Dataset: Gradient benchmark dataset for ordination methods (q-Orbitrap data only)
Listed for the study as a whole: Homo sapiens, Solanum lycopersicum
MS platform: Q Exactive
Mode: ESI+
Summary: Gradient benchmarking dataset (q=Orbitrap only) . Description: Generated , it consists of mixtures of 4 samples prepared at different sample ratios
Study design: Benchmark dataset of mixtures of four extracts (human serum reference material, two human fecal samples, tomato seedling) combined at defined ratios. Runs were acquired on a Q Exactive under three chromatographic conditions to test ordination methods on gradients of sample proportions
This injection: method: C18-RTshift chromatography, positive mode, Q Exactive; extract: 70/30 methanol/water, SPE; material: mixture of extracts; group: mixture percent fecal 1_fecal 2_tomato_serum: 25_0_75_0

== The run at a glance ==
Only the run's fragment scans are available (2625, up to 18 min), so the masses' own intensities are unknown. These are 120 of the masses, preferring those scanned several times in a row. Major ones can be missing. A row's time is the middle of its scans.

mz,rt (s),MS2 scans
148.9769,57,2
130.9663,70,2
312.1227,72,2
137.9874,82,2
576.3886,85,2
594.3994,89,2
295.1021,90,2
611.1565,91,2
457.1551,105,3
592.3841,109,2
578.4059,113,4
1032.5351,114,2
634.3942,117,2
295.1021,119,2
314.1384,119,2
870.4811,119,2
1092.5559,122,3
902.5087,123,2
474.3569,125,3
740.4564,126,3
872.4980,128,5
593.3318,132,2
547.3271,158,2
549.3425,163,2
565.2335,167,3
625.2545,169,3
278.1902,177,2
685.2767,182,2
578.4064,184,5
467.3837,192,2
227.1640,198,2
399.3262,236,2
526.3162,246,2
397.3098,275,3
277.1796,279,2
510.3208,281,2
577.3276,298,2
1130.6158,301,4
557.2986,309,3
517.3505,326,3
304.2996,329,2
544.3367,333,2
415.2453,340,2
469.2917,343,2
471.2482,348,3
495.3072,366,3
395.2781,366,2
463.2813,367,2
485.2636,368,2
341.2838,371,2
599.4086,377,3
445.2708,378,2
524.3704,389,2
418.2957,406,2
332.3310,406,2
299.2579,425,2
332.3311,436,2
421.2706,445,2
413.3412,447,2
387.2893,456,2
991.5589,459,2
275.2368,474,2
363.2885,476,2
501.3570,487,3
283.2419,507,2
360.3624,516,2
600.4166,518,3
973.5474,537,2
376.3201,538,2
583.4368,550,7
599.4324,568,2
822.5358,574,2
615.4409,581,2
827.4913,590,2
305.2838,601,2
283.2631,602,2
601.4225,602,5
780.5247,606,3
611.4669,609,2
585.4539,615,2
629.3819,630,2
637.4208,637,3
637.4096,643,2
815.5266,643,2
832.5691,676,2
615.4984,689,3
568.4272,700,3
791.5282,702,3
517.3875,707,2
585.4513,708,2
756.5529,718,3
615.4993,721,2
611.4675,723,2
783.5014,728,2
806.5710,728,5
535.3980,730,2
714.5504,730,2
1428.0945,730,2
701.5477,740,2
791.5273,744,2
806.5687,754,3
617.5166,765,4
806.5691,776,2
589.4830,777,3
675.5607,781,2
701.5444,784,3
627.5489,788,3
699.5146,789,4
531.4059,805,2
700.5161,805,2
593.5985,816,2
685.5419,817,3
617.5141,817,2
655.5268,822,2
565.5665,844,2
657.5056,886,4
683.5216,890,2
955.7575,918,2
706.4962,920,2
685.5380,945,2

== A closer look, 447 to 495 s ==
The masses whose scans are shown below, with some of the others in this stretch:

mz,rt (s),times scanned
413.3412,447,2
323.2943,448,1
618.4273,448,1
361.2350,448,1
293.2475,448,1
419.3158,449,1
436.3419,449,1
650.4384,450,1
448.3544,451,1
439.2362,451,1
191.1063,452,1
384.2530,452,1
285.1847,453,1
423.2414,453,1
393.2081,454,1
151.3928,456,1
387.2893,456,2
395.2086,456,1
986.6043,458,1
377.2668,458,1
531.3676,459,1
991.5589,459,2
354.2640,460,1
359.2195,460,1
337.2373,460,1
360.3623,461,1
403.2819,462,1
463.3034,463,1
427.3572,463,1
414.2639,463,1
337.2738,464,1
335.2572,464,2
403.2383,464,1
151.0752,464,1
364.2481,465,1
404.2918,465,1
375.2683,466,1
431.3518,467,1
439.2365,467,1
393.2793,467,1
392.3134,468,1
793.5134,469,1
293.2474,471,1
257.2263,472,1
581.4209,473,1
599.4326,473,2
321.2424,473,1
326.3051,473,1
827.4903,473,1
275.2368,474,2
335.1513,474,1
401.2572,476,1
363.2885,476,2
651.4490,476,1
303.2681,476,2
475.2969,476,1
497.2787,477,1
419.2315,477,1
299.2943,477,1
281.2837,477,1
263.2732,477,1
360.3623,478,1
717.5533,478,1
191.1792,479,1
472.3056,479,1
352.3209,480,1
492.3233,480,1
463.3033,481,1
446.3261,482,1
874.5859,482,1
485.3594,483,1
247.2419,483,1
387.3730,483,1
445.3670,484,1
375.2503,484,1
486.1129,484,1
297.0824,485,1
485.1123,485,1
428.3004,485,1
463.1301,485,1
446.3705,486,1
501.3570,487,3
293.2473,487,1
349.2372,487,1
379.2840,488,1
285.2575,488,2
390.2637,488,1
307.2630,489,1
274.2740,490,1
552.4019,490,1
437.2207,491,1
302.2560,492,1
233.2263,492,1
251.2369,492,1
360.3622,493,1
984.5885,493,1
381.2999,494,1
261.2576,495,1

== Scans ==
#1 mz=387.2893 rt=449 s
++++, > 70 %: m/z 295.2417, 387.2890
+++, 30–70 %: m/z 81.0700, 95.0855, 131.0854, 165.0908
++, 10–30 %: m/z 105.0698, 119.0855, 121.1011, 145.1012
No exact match. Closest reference: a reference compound, CC1=CC(=O)C(=O)C(C)CC(CO)C(C)CC2C=C(C)C2CC1 ([M+H]+ 319.2268), shifted by +68.0626 (+C5H8). Formula C25H38O3, [M+H]+. The link is tentative.
Peak formulas, by exact mass:
  m/z 387.2890 C25H39O3+ (precursor)
  m/z 295.2417 C22H31+
  m/z 145.1012 C11H13+
  m/z 131.0854 C10H11+
  m/z 119.0855 C9H11+
  m/z 105.0698 C8H9+
  m/z 95.0855 C7H11+
  m/z 81.0700 C6H9+

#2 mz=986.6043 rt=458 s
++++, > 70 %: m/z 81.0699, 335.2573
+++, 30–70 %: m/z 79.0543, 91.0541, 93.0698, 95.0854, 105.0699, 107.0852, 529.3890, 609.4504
Low-mass fragments fit 107.0852 C8H11+, 105.0699 C8H9+, 95.0854 C7H11+, 93.0698 C7H9+, 91.0541 C7H7+, 81.0699 C6H9+, 79.0543 C6H7+. Commonly read as 91.0541 (benzyl or tropylium), though other structures fit.

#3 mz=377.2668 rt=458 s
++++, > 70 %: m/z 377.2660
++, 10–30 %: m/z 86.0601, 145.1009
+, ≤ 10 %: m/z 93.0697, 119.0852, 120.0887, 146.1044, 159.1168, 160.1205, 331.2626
Low-mass fragments fit 159.1168 C12H15+, 145.1009 C11H13+, 119.0852 C9H11+, 93.0697 C7H9+, 86.0601 C4H8NO+.

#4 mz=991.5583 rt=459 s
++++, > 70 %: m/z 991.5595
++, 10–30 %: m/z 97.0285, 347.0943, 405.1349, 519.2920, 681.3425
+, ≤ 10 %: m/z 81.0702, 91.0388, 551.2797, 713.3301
Low-mass fragments fit 97.0285 C5H5O2+, 91.0388 C3H7O3+, 81.0702 C6H9+.

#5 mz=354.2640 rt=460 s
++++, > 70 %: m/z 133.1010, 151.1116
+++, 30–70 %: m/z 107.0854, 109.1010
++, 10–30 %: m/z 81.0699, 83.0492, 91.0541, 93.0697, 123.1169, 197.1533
The ion is C20H36NO4+. Estimated probability 1.00.
Peak formulas, by exact mass:
  m/z 197.1533 C12H21O2+
  m/z 151.1116 C10H15O+
  m/z 109.1010 C8H13+
  m/z 107.0854 C8H11+
  m/z 93.0697 C7H9+
  m/z 91.0541 C7H7+
  m/z 83.0492 C5H7O+
  m/z 81.0699 C6H9+

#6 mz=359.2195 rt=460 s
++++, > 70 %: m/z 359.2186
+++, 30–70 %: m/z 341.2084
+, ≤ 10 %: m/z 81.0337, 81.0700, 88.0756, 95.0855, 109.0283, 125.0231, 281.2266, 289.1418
Tentatively CC(C)=CCCC(=CCCC(C)=CCCC(=CCO)CO)C(=O)O or a related isomer (C20H32O4, [M+Na]+). Estimated probability 0.58.
Ranked candidates for C20H32O4 [M+Na]+:
  CC(C)=CCCC(=CCCC(C)=CCCC(=CCO)CO)C(=O)O 27%
  CCC=CCC(O)C=CC1CCC(=O)C1CCCCCCC(=O)O 9%
  none of these 64%
Peak formulas, by exact mass:
  m/z 359.2186 C20H32NaO4+ (precursor)
  m/z 341.2084 C20H30NaO3+
  m/z 109.0283 C6H5O2+
  m/z 95.0855 C7H11+

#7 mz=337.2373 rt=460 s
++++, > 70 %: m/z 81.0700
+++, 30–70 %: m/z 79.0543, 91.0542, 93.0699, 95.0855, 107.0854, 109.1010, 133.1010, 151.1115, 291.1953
Elutes with scan 6, and the two masses fit one molecule, C20H32O4, as [M+Na]+ there and [M+H]+ here. The ion is then C20H33O4+.
Peak formulas, by exact mass:
  m/z 291.1953 C18H27O3+
  m/z 151.1115 C10H15O+
  m/z 109.1010 C8H13+
  m/z 107.0854 C8H11+
  m/z 95.0855 C7H11+
  m/z 93.0699 C7H9+
  m/z 91.0542 C7H7+
  m/z 81.0700 C6H9+
  m/z 79.0543 C6H7+

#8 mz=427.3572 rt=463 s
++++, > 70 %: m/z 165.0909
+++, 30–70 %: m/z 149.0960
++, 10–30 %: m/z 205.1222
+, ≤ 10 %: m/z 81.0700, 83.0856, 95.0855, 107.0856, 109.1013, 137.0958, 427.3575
The ion is C29H47O2+. Estimated probability 1.00. Likely class: Prenol lipids.
Peak formulas, by exact mass:
  m/z 427.3575 C29H47O2+ (precursor)
  m/z 205.1222 C13H17O2+
  m/z 165.0909 C10H13O2+
  m/z 149.0960 C10H13O+
  m/z 137.0958 C9H13O+
  m/z 109.1013 C8H13+
  m/z 95.0855 C7H11+
  m/z 83.0856 C6H11+
  m/z 81.0700 C6H9+

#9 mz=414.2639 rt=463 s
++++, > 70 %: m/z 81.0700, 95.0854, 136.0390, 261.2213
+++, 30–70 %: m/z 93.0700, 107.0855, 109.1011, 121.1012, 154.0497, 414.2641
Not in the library, but it fragments like a known compound (CC(Nc1cc(C(=O)O)ccc1O)C1CCC2C3CCC4CC(O)CCC4(C)C3CCC12C) offset by -42.0470 = -C3H6. That gives C25H35NO4 ([M+H]+). The formula is firmer than the structure.
Peak formulas, by exact mass:
  m/z 414.2641 C25H36NO4+ (precursor)
  m/z 261.2213 C18H29O+
  m/z 154.0497 C7H8NO3+
  m/z 136.0390 C7H6NO2+
  m/z 109.1011 C8H13+
  m/z 107.0855 C8H11+
  m/z 95.0854 C7H11+
  m/z 93.0700 C7H9+
  m/z 81.0700 C6H9+

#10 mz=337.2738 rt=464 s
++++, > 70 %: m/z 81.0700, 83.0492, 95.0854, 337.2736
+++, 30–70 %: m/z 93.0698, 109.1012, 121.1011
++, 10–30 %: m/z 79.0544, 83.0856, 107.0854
Level 3: related to FA 20:2, with +CO (+27.9949 Da). That gives C21H36O3 ([M+H]+). Treat the relationship as a lead only.
Peak formulas, by exact mass:
  m/z 337.2736 C21H37O3+ (precursor)
  m/z 109.1012 C8H13+
  m/z 107.0854 C8H11+
  m/z 95.0854 C7H11+
  m/z 93.0698 C7H9+
  m/z 83.0856 C6H11+
  m/z 83.0492 C5H7O+
  m/z 81.0700 C6H9+
  m/z 79.0544 C6H7+

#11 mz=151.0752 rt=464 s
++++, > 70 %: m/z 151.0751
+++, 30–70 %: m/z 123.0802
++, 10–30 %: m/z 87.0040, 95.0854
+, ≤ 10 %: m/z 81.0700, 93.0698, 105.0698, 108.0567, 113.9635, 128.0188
The ion is C9H11O2+. Estimated probability 1.00.
Peak formulas, by exact mass:
  m/z 151.0751 C9H11O2+ (precursor)
  m/z 123.0802 C8H11O+
  m/z 105.0698 C8H9+
  m/z 95.0854 C7H11+
  m/z 93.0698 C7H9+
  m/z 81.0700 C6H9+

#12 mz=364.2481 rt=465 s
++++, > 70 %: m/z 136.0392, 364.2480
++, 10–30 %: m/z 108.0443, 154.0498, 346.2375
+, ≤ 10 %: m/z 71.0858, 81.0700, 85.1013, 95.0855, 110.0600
The ion is C21H34NO4+. Estimated probability 1.00. Likely class: Benzene and substituted derivatives.
Peak formulas, by exact mass:
  m/z 364.2480 C21H34NO4+ (precursor)
  m/z 346.2375 C21H32NO3+
  m/z 154.0498 C7H8NO3+
  m/z 136.0392 C7H6NO2+
  m/z 110.0600 C6H8NO+
  m/z 108.0443 C6H6NO+
  m/z 95.0855 C7H11+
  m/z 85.1013 C6H13+
  m/z 81.0700 C6H9+
  m/z 71.0858 C5H11+

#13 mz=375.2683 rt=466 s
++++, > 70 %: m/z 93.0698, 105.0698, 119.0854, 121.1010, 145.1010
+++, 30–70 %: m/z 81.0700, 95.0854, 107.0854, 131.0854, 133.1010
Best ion formula, uncertain: C27H35O+. Estimated probability 0.74.
Ranked candidates:
  3-hydroxy-10'-apo-alpha-carotenal, CC(C=CC=O)=CC=CC=C(C)C=CC=C(C)C=CC1C(C)=CC(O)CC1(C)C as [M+H-H2O]+ 13%
  CC(C=CC=O)=CC=CC=C(C)C=CC=C(C)C=CC1C(C)=CC=CC1(C)C as [M+H]+ (in silico) 9%
  none of these 78%
Peak formulas, by exact mass:
  m/z 145.1010 C11H13+
  m/z 131.0854 C10H11+
  m/z 119.0854 C9H11+
  m/z 107.0854 C8H11+
  m/z 105.0698 C8H9+
  m/z 95.0854 C7H11+
  m/z 93.0698 C7H9+
  m/z 81.0700 C6H9+

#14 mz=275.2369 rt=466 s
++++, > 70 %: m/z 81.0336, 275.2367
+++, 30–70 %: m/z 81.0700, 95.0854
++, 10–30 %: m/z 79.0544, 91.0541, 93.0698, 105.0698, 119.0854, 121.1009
The ion is C19H31O+. Estimated probability 1.00.
Peak formulas, by exact mass:
  m/z 275.2367 C19H31O+ (precursor)
  m/z 119.0854 C9H11+
  m/z 105.0698 C8H9+
  m/z 95.0854 C7H11+
  m/z 93.0698 C7H9+
  m/z 91.0541 C7H7+
  m/z 81.0700 C6H9+
  m/z 81.0336 C5H5O+
  m/z 79.0544 C6H7+

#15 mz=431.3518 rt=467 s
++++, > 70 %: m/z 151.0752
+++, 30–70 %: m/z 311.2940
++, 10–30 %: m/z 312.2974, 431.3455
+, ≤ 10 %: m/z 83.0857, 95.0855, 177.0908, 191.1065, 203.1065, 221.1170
Best ion formula, uncertain: C28H47O3+. Estimated probability 0.78.
Peak formulas, by exact mass:
  m/z 311.2940 C20H39O2+
  m/z 221.1170 C13H17O3+
  m/z 203.1065 C13H15O2+
  m/z 191.1065 C12H15O2+
  m/z 177.0908 C11H13O2+
  m/z 151.0752 C9H11O2+
  m/z 95.0855 C7H11+
  m/z 83.0857 C6H11+

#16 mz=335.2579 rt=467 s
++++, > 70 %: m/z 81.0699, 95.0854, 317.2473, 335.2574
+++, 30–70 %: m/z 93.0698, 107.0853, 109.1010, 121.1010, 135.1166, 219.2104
A weak lead: MG 18:3, C21H36O4, [M+H-H2O]+. Estimated probability 0.66.
Peak formulas, by exact mass:
  m/z 335.2574 C21H35O3+ (precursor)
  m/z 317.2473 C21H33O2+
  m/z 219.2104 C16H27+
  m/z 109.1010 C8H13+
  m/z 107.0853 C8H11+
  m/z 95.0854 C7H11+
  m/z 93.0698 C7H9+
  m/z 81.0699 C6H9+

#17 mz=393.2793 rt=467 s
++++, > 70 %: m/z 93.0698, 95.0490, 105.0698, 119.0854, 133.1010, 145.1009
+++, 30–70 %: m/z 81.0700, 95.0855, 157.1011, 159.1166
C27H37O2+; most likely C27H36O2 as [M+H]+. No structure assigned. Estimated probability 0.75.
Ranked candidates for C27H36O2 [M+H]+:
  3-hydroxy-10'-apo-alpha-carotenal, CC(C=CC=O)=CC=CC=C(C)C=CC=C(C)C=CC1C(C)=CC(O)CC1(C)C 21%
  none of these 79%
Peak formulas, by exact mass:
  m/z 159.1166 C12H15+
  m/z 157.1011 C12H13+
  m/z 145.1009 C11H13+
  m/z 119.0854 C9H11+
  m/z 105.0698 C8H9+
  m/z 95.0855 C7H11+
  m/z 95.0490 C6H7O+
  m/z 93.0698 C7H9+
  m/z 81.0700 C6H9+

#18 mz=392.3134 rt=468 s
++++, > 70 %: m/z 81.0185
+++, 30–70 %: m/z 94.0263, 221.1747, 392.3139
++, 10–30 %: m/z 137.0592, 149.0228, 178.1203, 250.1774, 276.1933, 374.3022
Best ion formula, uncertain: C22H43NNaO3+. Estimated probability 0.66.
Peak formulas, by exact mass:
  m/z 392.3139 C22H43NNaO3+ (precursor)
  m/z 374.3022 C22H41NNaO2+
  m/z 276.1933 C15H27NNaO2+
  m/z 250.1774 C13H25NNaO2+
  m/z 178.1203 C9H17NNaO+
  m/z 137.0592 C8H9O2+
  m/z 94.0263 C3H5NNaO+

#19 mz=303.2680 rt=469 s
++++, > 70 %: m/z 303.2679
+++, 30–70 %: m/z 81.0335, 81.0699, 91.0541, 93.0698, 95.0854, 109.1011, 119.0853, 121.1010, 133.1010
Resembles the [M+H-H2O]+ spectrum of FA 20:3 (m/z 289.2526); the precursor differs by +CH2. That gives C21H35O+. Reads as one more CH2 (methylated form or homolog). The formula is firmer than the structure.
Peak formulas, by exact mass:
  m/z 303.2679 C21H35O+ (precursor)
  m/z 119.0853 C9H11+
  m/z 109.1011 C8H13+
  m/z 95.0854 C7H11+
  m/z 93.0698 C7H9+
  m/z 91.0541 C7H7+
  m/z 81.0699 C6H9+

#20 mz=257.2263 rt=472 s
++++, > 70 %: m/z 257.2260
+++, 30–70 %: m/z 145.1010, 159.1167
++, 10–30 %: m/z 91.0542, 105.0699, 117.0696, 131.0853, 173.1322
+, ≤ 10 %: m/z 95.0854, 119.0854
The ion is C19H29+. Estimated probability 0.99.
Peak formulas, by exact mass:
  m/z 257.2260 C19H29+ (precursor)
  m/z 173.1322 C13H17+
  m/z 159.1167 C12H15+
  m/z 145.1010 C11H13+
  m/z 131.0853 C10H11+
  m/z 119.0854 C9H11+
  m/z 117.0696 C9H9+
  m/z 105.0699 C8H9+
  m/z 95.0854 C7H11+
  m/z 91.0542 C7H7+

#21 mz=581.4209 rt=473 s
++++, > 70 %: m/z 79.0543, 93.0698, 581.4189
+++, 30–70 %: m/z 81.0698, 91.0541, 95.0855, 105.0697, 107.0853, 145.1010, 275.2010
The ion is best explained as C37H57O5+.
Peak formulas, by exact mass:
  m/z 581.4189 C37H57O5+ (precursor)
  m/z 275.2010 C18H27O2+
  m/z 145.1010 C11H13+
  m/z 107.0853 C8H11+
  m/z 105.0697 C8H9+
  m/z 95.0855 C7H11+
  m/z 93.0698 C7H9+
  m/z 91.0541 C7H7+
  m/z 81.0698 C6H9+
  m/z 79.0543 C6H7+

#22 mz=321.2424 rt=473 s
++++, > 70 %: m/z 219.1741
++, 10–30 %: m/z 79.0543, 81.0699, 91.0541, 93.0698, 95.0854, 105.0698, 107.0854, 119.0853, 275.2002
The ion is C20H33O3+. Estimated probability 1.00.
Peak formulas, by exact mass:
  m/z 275.2002 C18H27O2+
  m/z 219.1741 C15H23O+
  m/z 119.0853 C9H11+
  m/z 107.0854 C8H11+
  m/z 105.0698 C8H9+
  m/z 95.0854 C7H11+
  m/z 93.0698 C7H9+
  m/z 91.0541 C7H7+
  m/z 81.0699 C6H9+
  m/z 79.0543 C6H7+

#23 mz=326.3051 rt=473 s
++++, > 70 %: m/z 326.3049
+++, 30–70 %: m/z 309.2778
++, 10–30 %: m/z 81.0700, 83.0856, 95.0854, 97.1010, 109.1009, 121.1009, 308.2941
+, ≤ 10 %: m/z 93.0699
Lipid NAE 18:1 (C20H39NO2, [M+H]+); chains and positions are not fixed. Estimated probability 0.98.
Peak formulas, by exact mass:
  m/z 326.3049 C20H40NO2+ (precursor)
  m/z 309.2778 C20H37O2+
  m/z 308.2941 C20H38NO+
  m/z 109.1009 C8H13+
  m/z 97.1010 C7H13+
  m/z 95.0854 C7H11+
  m/z 93.0699 C7H9+
  m/z 83.0856 C6H11+
  m/z 81.0700 C6H9+

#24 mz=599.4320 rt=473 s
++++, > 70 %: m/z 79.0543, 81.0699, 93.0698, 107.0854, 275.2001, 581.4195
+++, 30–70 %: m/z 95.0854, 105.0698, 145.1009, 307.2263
Candidate ion formulas, none certain: C37H59O6+ 0.77. Under C37H59O6+: peaks explained: 581.4195 C37H57O5+, 307.2263 C19H31O3+, 275.2001 C18H27O2+, 145.1009 C11H13+, 107.0854 C8H11+, 105.0698 C8H9+, 95.0854 C7H11+, 93.0698 C7H9+, 81.0699 C6H9+, 79.0543 C6H7+.

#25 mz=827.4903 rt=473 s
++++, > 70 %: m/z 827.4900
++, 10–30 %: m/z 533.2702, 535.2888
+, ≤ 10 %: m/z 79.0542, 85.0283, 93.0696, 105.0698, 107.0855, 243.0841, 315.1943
Low-mass fragments fit 107.0855 C8H11+, 105.0698 C8H9+, 93.0696 C7H9+, 85.0283 C4H5O2+, 79.0542 C6H7+.

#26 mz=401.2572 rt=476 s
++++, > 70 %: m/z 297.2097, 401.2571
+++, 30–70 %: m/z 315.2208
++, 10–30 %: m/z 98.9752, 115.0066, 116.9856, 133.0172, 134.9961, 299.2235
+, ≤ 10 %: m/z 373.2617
Precursor loses CO to 373.2617.

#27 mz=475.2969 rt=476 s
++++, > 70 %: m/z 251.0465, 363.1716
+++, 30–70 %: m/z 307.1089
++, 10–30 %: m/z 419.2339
C28H44O4P+; most likely C28H43O4P as [M+H]+. No structure assigned. Estimated probability 0.99. Likely class: Organic phosphoric acids and derivatives.
Ranked candidates for C28H43O4P [M+H]+:
  bis(2,4-ditert-butylphenyl) hydrogen phosphate, CC(C)(C)c1ccc(OP(=O)(O)Oc2ccc(C(C)(C)C)cc2C(C)(C)C)c(C(C)(C)C)c1 36%
  none of these 64%
Peak formulas, by exact mass:
  m/z 419.2339 C24H36O4P+
  m/z 363.1716 C20H28O4P+
  m/z 307.1089 C16H20O4P+
  m/z 251.0465 C12H12O4P+

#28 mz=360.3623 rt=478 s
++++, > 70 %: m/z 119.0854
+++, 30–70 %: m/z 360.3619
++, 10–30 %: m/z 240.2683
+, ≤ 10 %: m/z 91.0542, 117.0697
Tentatively (4-ethylphenyl)methyl-dimethyl-tetradecylazanium, CCCCCCCCCCCCCC[N+](C)(C)Cc1ccc(CC)cc1 or a related isomer (C25H46N, [M]+). Estimated probability 0.62. Likely class: Benzene and substituted derivatives.
Peak formulas, by exact mass:
  m/z 360.3619 C25H46N+ (precursor)
  m/z 240.2683 C16H34N+
  m/z 119.0854 C9H11+
  m/z 91.0542 C7H7+

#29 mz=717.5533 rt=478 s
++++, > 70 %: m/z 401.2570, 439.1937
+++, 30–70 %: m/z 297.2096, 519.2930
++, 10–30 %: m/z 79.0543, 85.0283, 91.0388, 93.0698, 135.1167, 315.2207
Low-mass fragments fit 93.0698 C7H9+, 91.0388 C3H7O3+, 85.0283 C4H5O2+, 79.0543 C6H7+.

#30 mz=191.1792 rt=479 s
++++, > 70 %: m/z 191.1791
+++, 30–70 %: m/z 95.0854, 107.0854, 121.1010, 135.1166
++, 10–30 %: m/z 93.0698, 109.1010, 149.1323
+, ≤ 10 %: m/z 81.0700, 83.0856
The ion is C14H23+. Estimated probability 1.00.
Peak formulas, by exact mass:
  m/z 191.1791 C14H23+ (precursor)
  m/z 149.1323 C11H17+
  m/z 109.1010 C8H13+
  m/z 107.0854 C8H11+
  m/z 95.0854 C7H11+
  m/z 93.0698 C7H9+
  m/z 83.0856 C6H11+
  m/z 81.0700 C6H9+

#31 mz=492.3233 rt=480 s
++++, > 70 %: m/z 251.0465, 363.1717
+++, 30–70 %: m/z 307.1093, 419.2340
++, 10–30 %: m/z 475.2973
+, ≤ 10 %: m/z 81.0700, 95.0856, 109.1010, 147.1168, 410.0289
Comes out with scan 27, and together they fit one molecule, C28H43O4P, as [M+H]+ there and [M+NH4]+ here. Tentatively bis(2,4-ditert-butylphenyl) hydrogen phosphate, CC(C)(C)c1ccc(OP(=O)(O)Oc2ccc(C(C)(C)C)cc2C(C)(C)C)c(C(C)(C)C)c1 or a related isomer (C28H43O4P, [M+NH4]+). Estimated probability 0.51. Likely class: Organic phosphoric acids and derivatives.
Ranked candidates for C28H43O4P [M+NH4]+:
  bis(2,4-ditert-butylphenyl) hydrogen phosphate, CC(C)(C)c1ccc(OP(=O)(O)Oc2ccc(C(C)(C)C)cc2C(C)(C)C)c(C(C)(C)C)c1 50%
  bis(2,6-ditert-butylphenyl) hydrogen phosphate, CC(C)(C)c1cccc(C(C)(C)C)c1OP(=O)(O)Oc1c(C(C)(C)C)cccc1C(C)(C)C 4%
  bis(3,5-ditert-butylphenyl) hydrogen phosphate, CC(C)(C)c1cc(OP(=O)(O)Oc2cc(C(C)(C)C)cc(C(C)(C)C)c2)cc(C(C)(C)C)c1 3%
  none of these 43%
Peak formulas, by exact mass:
  m/z 475.2973 C28H44O4P+
  m/z 419.2340 C24H36O4P+
  m/z 363.1717 C20H28O4P+
  m/z 307.1093 C16H20O4P+
  m/z 251.0465 C12H12O4P+
  m/z 109.1010 C8H13+
  m/z 81.0700 C6H9+

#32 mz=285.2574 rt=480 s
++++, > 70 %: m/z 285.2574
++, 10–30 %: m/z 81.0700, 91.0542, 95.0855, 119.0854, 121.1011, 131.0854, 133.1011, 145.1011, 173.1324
The ion is C21H33+. Estimated probability 1.00.
Peak formulas, by exact mass:
  m/z 285.2574 C21H33+ (precursor)
  m/z 173.1324 C13H17+
  m/z 145.1011 C11H13+
  m/z 131.0854 C10H11+
  m/z 119.0854 C9H11+
  m/z 95.0855 C7H11+
  m/z 91.0542 C7H7+
  m/z 81.0700 C6H9+

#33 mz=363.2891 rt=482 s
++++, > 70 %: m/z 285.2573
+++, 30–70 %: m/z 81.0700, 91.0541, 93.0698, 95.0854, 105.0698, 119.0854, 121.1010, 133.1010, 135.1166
The ion is C23H39O3+. Estimated probability 1.00.
Peak formulas, by exact mass:
  m/z 285.2573 C21H33+
  m/z 119.0854 C9H11+
  m/z 105.0698 C8H9+
  m/z 95.0854 C7H11+
  m/z 93.0698 C7H9+
  m/z 91.0541 C7H7+
  m/z 81.0700 C6H9+

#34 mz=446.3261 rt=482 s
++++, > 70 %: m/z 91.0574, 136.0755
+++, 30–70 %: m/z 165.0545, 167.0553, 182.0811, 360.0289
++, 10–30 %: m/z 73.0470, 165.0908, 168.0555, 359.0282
The ion is C27H44NO4+.

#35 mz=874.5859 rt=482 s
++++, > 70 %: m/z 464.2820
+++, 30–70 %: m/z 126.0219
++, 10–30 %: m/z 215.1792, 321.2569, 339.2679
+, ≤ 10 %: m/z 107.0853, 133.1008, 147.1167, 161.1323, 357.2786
C50H84NO9S+; most likely C50H83NO9S as [M+H]+. No structure assigned. Estimated probability 0.86. Likely class: Steroids and steroid derivatives.
Ranked candidates for C50H83NO9S [M+H]+:
  CC(CCC(=O)OC1CCC2(C)C(CCC3C2CC(O)C2(C)C(C(C)CCC(=O)NCCS(=O)(=O)O)CCC32)C1)C1CCC2C3C(O)CC4CC(O)CCC4(C)C3CCC12C 22%
  CC(CCC(=O)OC1CCC2(C)C(CCC3C2CC(O)C2(C)C(C(C)CCC(=O)NCCS(=O)(=O)O)CCC32)C1)C1CCC2C3CCC4CC(O)CCC4(C)C3CC(O)C12C (in silico) 12%
  CC(CCC(=O)OC1CCC2(C)C(C1)CC(O)C1C2CCC2(C)C(C(C)CCC(=O)NCCS(=O)(=O)O)CCC12)C1CCC2C3C(O)CC4CC(O)CCC4(C)C3CCC12C 9%
  CC(CCC(=O)OC1CC2CC(O)CCC2(C)C2CCC3(C)C(C(C)CCC(=O)NCCS(=O)(=O)O)CCC3C12)C1CCC2C3C(O)CC4CC(O)CCC4(C)C3CCC12C 4%
  none of these 53%
Peak formulas, by exact mass:
  m/z 464.2820 C26H42NO4S+
  m/z 357.2786 C24H37O2+
  m/z 339.2679 C24H35O+
  m/z 321.2569 C24H33+
  m/z 215.1792 C16H23+
  m/z 161.1323 C12H17+
  m/z 126.0219 C2H8NO3S+
  m/z 107.0853 C8H11+

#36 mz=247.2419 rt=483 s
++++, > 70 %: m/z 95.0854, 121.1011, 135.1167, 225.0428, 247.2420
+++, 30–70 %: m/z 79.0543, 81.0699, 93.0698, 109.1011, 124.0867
The ion is C18H31+. Estimated probability 0.97.
Peak formulas, by exact mass:
  m/z 247.2420 C18H31+ (precursor)
  m/z 109.1011 C8H13+
  m/z 95.0854 C7H11+
  m/z 93.0698 C7H9+
  m/z 81.0699 C6H9+
  m/z 79.0543 C6H7+

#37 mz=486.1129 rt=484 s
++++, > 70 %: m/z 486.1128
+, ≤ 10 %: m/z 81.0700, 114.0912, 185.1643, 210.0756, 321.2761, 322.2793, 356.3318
Low-mass fragments fit 114.0912 C6H12NO+, 81.0700 C6H9+.

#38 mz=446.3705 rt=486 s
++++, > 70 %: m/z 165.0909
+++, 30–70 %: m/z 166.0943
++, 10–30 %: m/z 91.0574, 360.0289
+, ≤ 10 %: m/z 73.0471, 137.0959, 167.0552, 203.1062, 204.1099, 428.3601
Low-mass fragments fit 165.0909 C10H13O2+, 137.0959 C9H13O+.

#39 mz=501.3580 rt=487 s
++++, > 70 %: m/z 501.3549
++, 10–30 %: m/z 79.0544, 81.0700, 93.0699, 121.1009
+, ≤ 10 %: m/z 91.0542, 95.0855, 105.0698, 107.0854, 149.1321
The ion is C31H49O5+. Estimated probability 0.91.
Peak formulas, by exact mass:
  m/z 501.3549 C31H49O5+ (precursor)
  m/z 149.1321 C11H17+
  m/z 107.0854 C8H11+
  m/z 105.0698 C8H9+
  m/z 95.0855 C7H11+
  m/z 93.0699 C7H9+
  m/z 91.0542 C7H7+
  m/z 81.0700 C6H9+
  m/z 79.0544 C6H7+

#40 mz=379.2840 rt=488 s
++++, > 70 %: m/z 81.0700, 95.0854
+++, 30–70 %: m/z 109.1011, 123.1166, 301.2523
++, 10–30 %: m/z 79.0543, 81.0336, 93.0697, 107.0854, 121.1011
Level 3: related to MG 18:3, with +C2H2 (+26.0157 Da). Formula C23H38O4, [M+H]+. The scaffold is a hypothesis.
Peak formulas, by exact mass:
  m/z 109.1011 C8H13+
  m/z 107.0854 C8H11+
  m/z 95.0854 C7H11+
  m/z 93.0697 C7H9+
  m/z 81.0700 C6H9+
  m/z 79.0543 C6H7+

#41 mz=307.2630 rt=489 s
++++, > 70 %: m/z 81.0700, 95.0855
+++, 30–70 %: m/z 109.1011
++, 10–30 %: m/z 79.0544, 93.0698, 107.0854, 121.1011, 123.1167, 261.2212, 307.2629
C20H35O2+; most likely C20H34O2 as [M+H]+. No structure assigned. Estimated probability 0.97. Likely class: Fatty Acyls.
Peak formulas, by exact mass:
  m/z 307.2629 C20H35O2+ (precursor)
  m/z 261.2212 C18H29O+
  m/z 109.1011 C8H13+
  m/z 107.0854 C8H11+
  m/z 95.0855 C7H11+
  m/z 93.0698 C7H9+
  m/z 81.0700 C6H9+
  m/z 79.0544 C6H7+

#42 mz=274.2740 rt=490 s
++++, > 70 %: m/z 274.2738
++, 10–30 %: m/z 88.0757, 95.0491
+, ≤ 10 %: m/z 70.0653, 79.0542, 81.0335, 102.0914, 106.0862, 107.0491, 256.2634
The ion is C16H36NO2+. Estimated probability 1.00. Likely class: Fatty Acyls.
Peak formulas, by exact mass:
  m/z 274.2738 C16H36NO2+ (precursor)
  m/z 256.2634 C16H34NO+
  m/z 79.0542 C6H7+

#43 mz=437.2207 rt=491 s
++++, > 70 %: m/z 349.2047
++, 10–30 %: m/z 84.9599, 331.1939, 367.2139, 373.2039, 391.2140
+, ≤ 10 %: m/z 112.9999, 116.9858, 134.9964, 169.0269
Precursor loses CH2O2 to 391.2140, CH2O2 + H2O to 373.2039.

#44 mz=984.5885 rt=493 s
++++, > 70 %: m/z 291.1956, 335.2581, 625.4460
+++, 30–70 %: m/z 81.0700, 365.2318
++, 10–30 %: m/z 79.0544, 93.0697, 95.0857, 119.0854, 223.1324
Low-mass fragments fit 119.0854 C9H11+, 95.0857 C7H11+, 93.0697 C7H9+, 81.0700 C6H9+, 79.0544 C6H7+.

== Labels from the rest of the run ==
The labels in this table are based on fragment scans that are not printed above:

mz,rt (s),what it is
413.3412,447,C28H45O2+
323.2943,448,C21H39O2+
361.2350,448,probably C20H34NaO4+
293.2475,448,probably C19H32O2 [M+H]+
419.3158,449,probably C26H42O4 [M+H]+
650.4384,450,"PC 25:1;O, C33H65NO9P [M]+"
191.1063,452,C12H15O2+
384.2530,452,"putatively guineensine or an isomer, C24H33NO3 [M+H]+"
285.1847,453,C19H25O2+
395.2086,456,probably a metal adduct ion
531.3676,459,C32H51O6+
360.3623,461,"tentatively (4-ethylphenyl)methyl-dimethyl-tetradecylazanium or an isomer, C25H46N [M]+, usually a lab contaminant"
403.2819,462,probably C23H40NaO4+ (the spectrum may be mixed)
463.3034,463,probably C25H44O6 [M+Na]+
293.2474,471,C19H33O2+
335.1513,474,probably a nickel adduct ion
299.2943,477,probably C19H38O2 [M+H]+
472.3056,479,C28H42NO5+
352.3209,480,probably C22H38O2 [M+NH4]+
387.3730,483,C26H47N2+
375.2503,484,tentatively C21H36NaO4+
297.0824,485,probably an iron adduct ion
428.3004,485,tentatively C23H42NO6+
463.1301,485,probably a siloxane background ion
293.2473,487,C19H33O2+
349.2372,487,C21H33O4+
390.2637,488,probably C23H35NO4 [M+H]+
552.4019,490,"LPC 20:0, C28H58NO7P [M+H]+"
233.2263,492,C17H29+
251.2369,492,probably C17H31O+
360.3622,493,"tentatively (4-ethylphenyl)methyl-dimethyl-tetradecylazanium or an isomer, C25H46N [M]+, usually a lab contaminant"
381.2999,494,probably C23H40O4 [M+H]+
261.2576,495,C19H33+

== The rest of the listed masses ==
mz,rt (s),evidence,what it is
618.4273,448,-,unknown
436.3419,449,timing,probably [M+NH4]+ of the molecule that gives 419.3158 (C26H42O4)
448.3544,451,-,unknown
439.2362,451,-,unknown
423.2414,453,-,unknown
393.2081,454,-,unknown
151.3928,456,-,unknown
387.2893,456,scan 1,probably C25H38O3 [M+H]+
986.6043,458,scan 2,unknown
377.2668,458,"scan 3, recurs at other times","unknown (perhaps background, or a peak's tail)"
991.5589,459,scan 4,unknown
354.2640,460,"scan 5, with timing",probably [M+NH4]+ of the molecule that gives 359.2195 (tentatively CC(C)=CCCC(=CCCC(C)=CCCC(=CCO)CO)C(=O)O or an isomer)
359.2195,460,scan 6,"tentatively CC(C)=CCCC(=CCCC(C)=CCCC(=CCO)CO)C(=O)O or an isomer, C20H32O4 [M+Na]+"
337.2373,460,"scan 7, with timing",probably [M+H]+ of the molecule that gives 359.2195 (tentatively CC(C)=CCCC(=CCCC(C)=CCCC(=CCO)CO)C(=O)O or an isomer)
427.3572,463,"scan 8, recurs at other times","C29H47O2+ (perhaps background, or a peak's tail)"
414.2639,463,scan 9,probably C25H35NO4 [M+H]+
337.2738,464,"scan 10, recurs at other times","probably C21H36O3 [M+H]+ (perhaps background, or a peak's tail)"
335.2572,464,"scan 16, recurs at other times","tentatively MG 18:3, C21H36O4 [M+H-H2O]+ (perhaps background, or a peak's tail)"
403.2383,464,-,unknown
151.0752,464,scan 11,C9H11O2+
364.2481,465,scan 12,C21H34NO4+
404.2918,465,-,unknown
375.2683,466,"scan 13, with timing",probably [M+H-H2O]+ of the molecule that gives 393.2793 (C27H36O2)
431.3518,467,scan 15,tentatively C28H47O3+
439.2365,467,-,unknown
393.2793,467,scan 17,probably C27H36O2 [M+H]+
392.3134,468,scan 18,tentatively C22H43NNaO3+
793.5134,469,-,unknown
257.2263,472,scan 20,C19H29+
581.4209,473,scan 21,C37H57O5+
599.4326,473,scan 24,unknown
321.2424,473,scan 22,C20H33O3+
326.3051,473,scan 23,"NAE 18:1, C20H39NO2 [M+H]+"
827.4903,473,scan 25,unknown
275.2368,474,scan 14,C19H31O+
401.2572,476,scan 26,unknown
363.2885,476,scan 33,C23H39O3+
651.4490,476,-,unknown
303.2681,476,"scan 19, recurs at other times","C21H35O+ (perhaps background, or a peak's tail)"
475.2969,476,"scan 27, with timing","probably [M+H]+ of the molecule that gives 492.3233 (C28H43O4P), usually a lab contaminant"
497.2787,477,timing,"probably [M+Na]+ of the molecule that gives 492.3233 (C28H43O4P), usually a lab contaminant"
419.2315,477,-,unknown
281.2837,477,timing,probably [M+H-H2O]+ of the molecule that gives 299.2943 (C19H38O2)
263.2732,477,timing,probably [M+H-2H2O]+ of the molecule that gives 299.2943 (C19H38O2)
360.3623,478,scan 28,"tentatively (4-ethylphenyl)methyl-dimethyl-tetradecylazanium or an isomer, C25H46N [M]+, usually a lab contaminant"
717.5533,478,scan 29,unknown
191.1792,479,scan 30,C14H23+
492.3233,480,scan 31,"tentatively bis(2,4-ditert-butylphenyl) hydrogen phosphate or an isomer, C28H43O4P [M+NH4]+, usually a lab contaminant"
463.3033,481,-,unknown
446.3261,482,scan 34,probably C27H44NO4+
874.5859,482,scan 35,probably C50H83NO9S [M+H]+
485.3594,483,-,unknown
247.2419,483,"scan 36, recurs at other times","C18H31+ (perhaps background, or a peak's tail)"
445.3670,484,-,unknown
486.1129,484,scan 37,unknown
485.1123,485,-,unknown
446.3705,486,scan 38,unknown
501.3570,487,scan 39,C31H49O5+
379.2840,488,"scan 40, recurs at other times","probably C23H38O4 [M+H]+ (perhaps background, or a peak's tail)"
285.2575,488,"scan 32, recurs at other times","C21H33+ (perhaps background, or a peak's tail)"
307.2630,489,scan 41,probably C20H34O2 [M+H]+
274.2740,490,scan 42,C16H36NO2+
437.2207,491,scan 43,unknown
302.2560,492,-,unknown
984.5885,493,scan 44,unknown

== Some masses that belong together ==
- At 449 s, 2 masses probably come from one molecule, C26H42O4: 419.3158 [M+H]+ and 436.3419 [M+NH4]+.
- At 460 s, 3 masses probably come from one molecule, tentatively CC(C)=CCCC(=CCCC(C)=CCCC(=CCO)CO)C(=O)O or an isomer (C20H32O4): 359.2195 [M+Na]+, 337.2373 [M+H]+ and 354.2640 [M+NH4]+.
- At 467 s, 2 masses probably come from one molecule, C27H36O2: 393.2793 [M+H]+ and 375.2683 [M+H-H2O]+.
- At 477 s, 3 masses probably come from one molecule, C19H38O2: 299.2943 [M+H]+, 281.2837 [M+H-H2O]+ and 263.2732 [M+H-2H2O]+.
- At 480 s, 3 masses probably come from one molecule, tentatively bis(2,4-ditert-butylphenyl) hydrogen phosphate or an isomer (C28H43O4P), usually a lab contaminant: 492.3233 [M+NH4]+, 475.2969 [M+H]+ and 497.2787 [M+Na]+.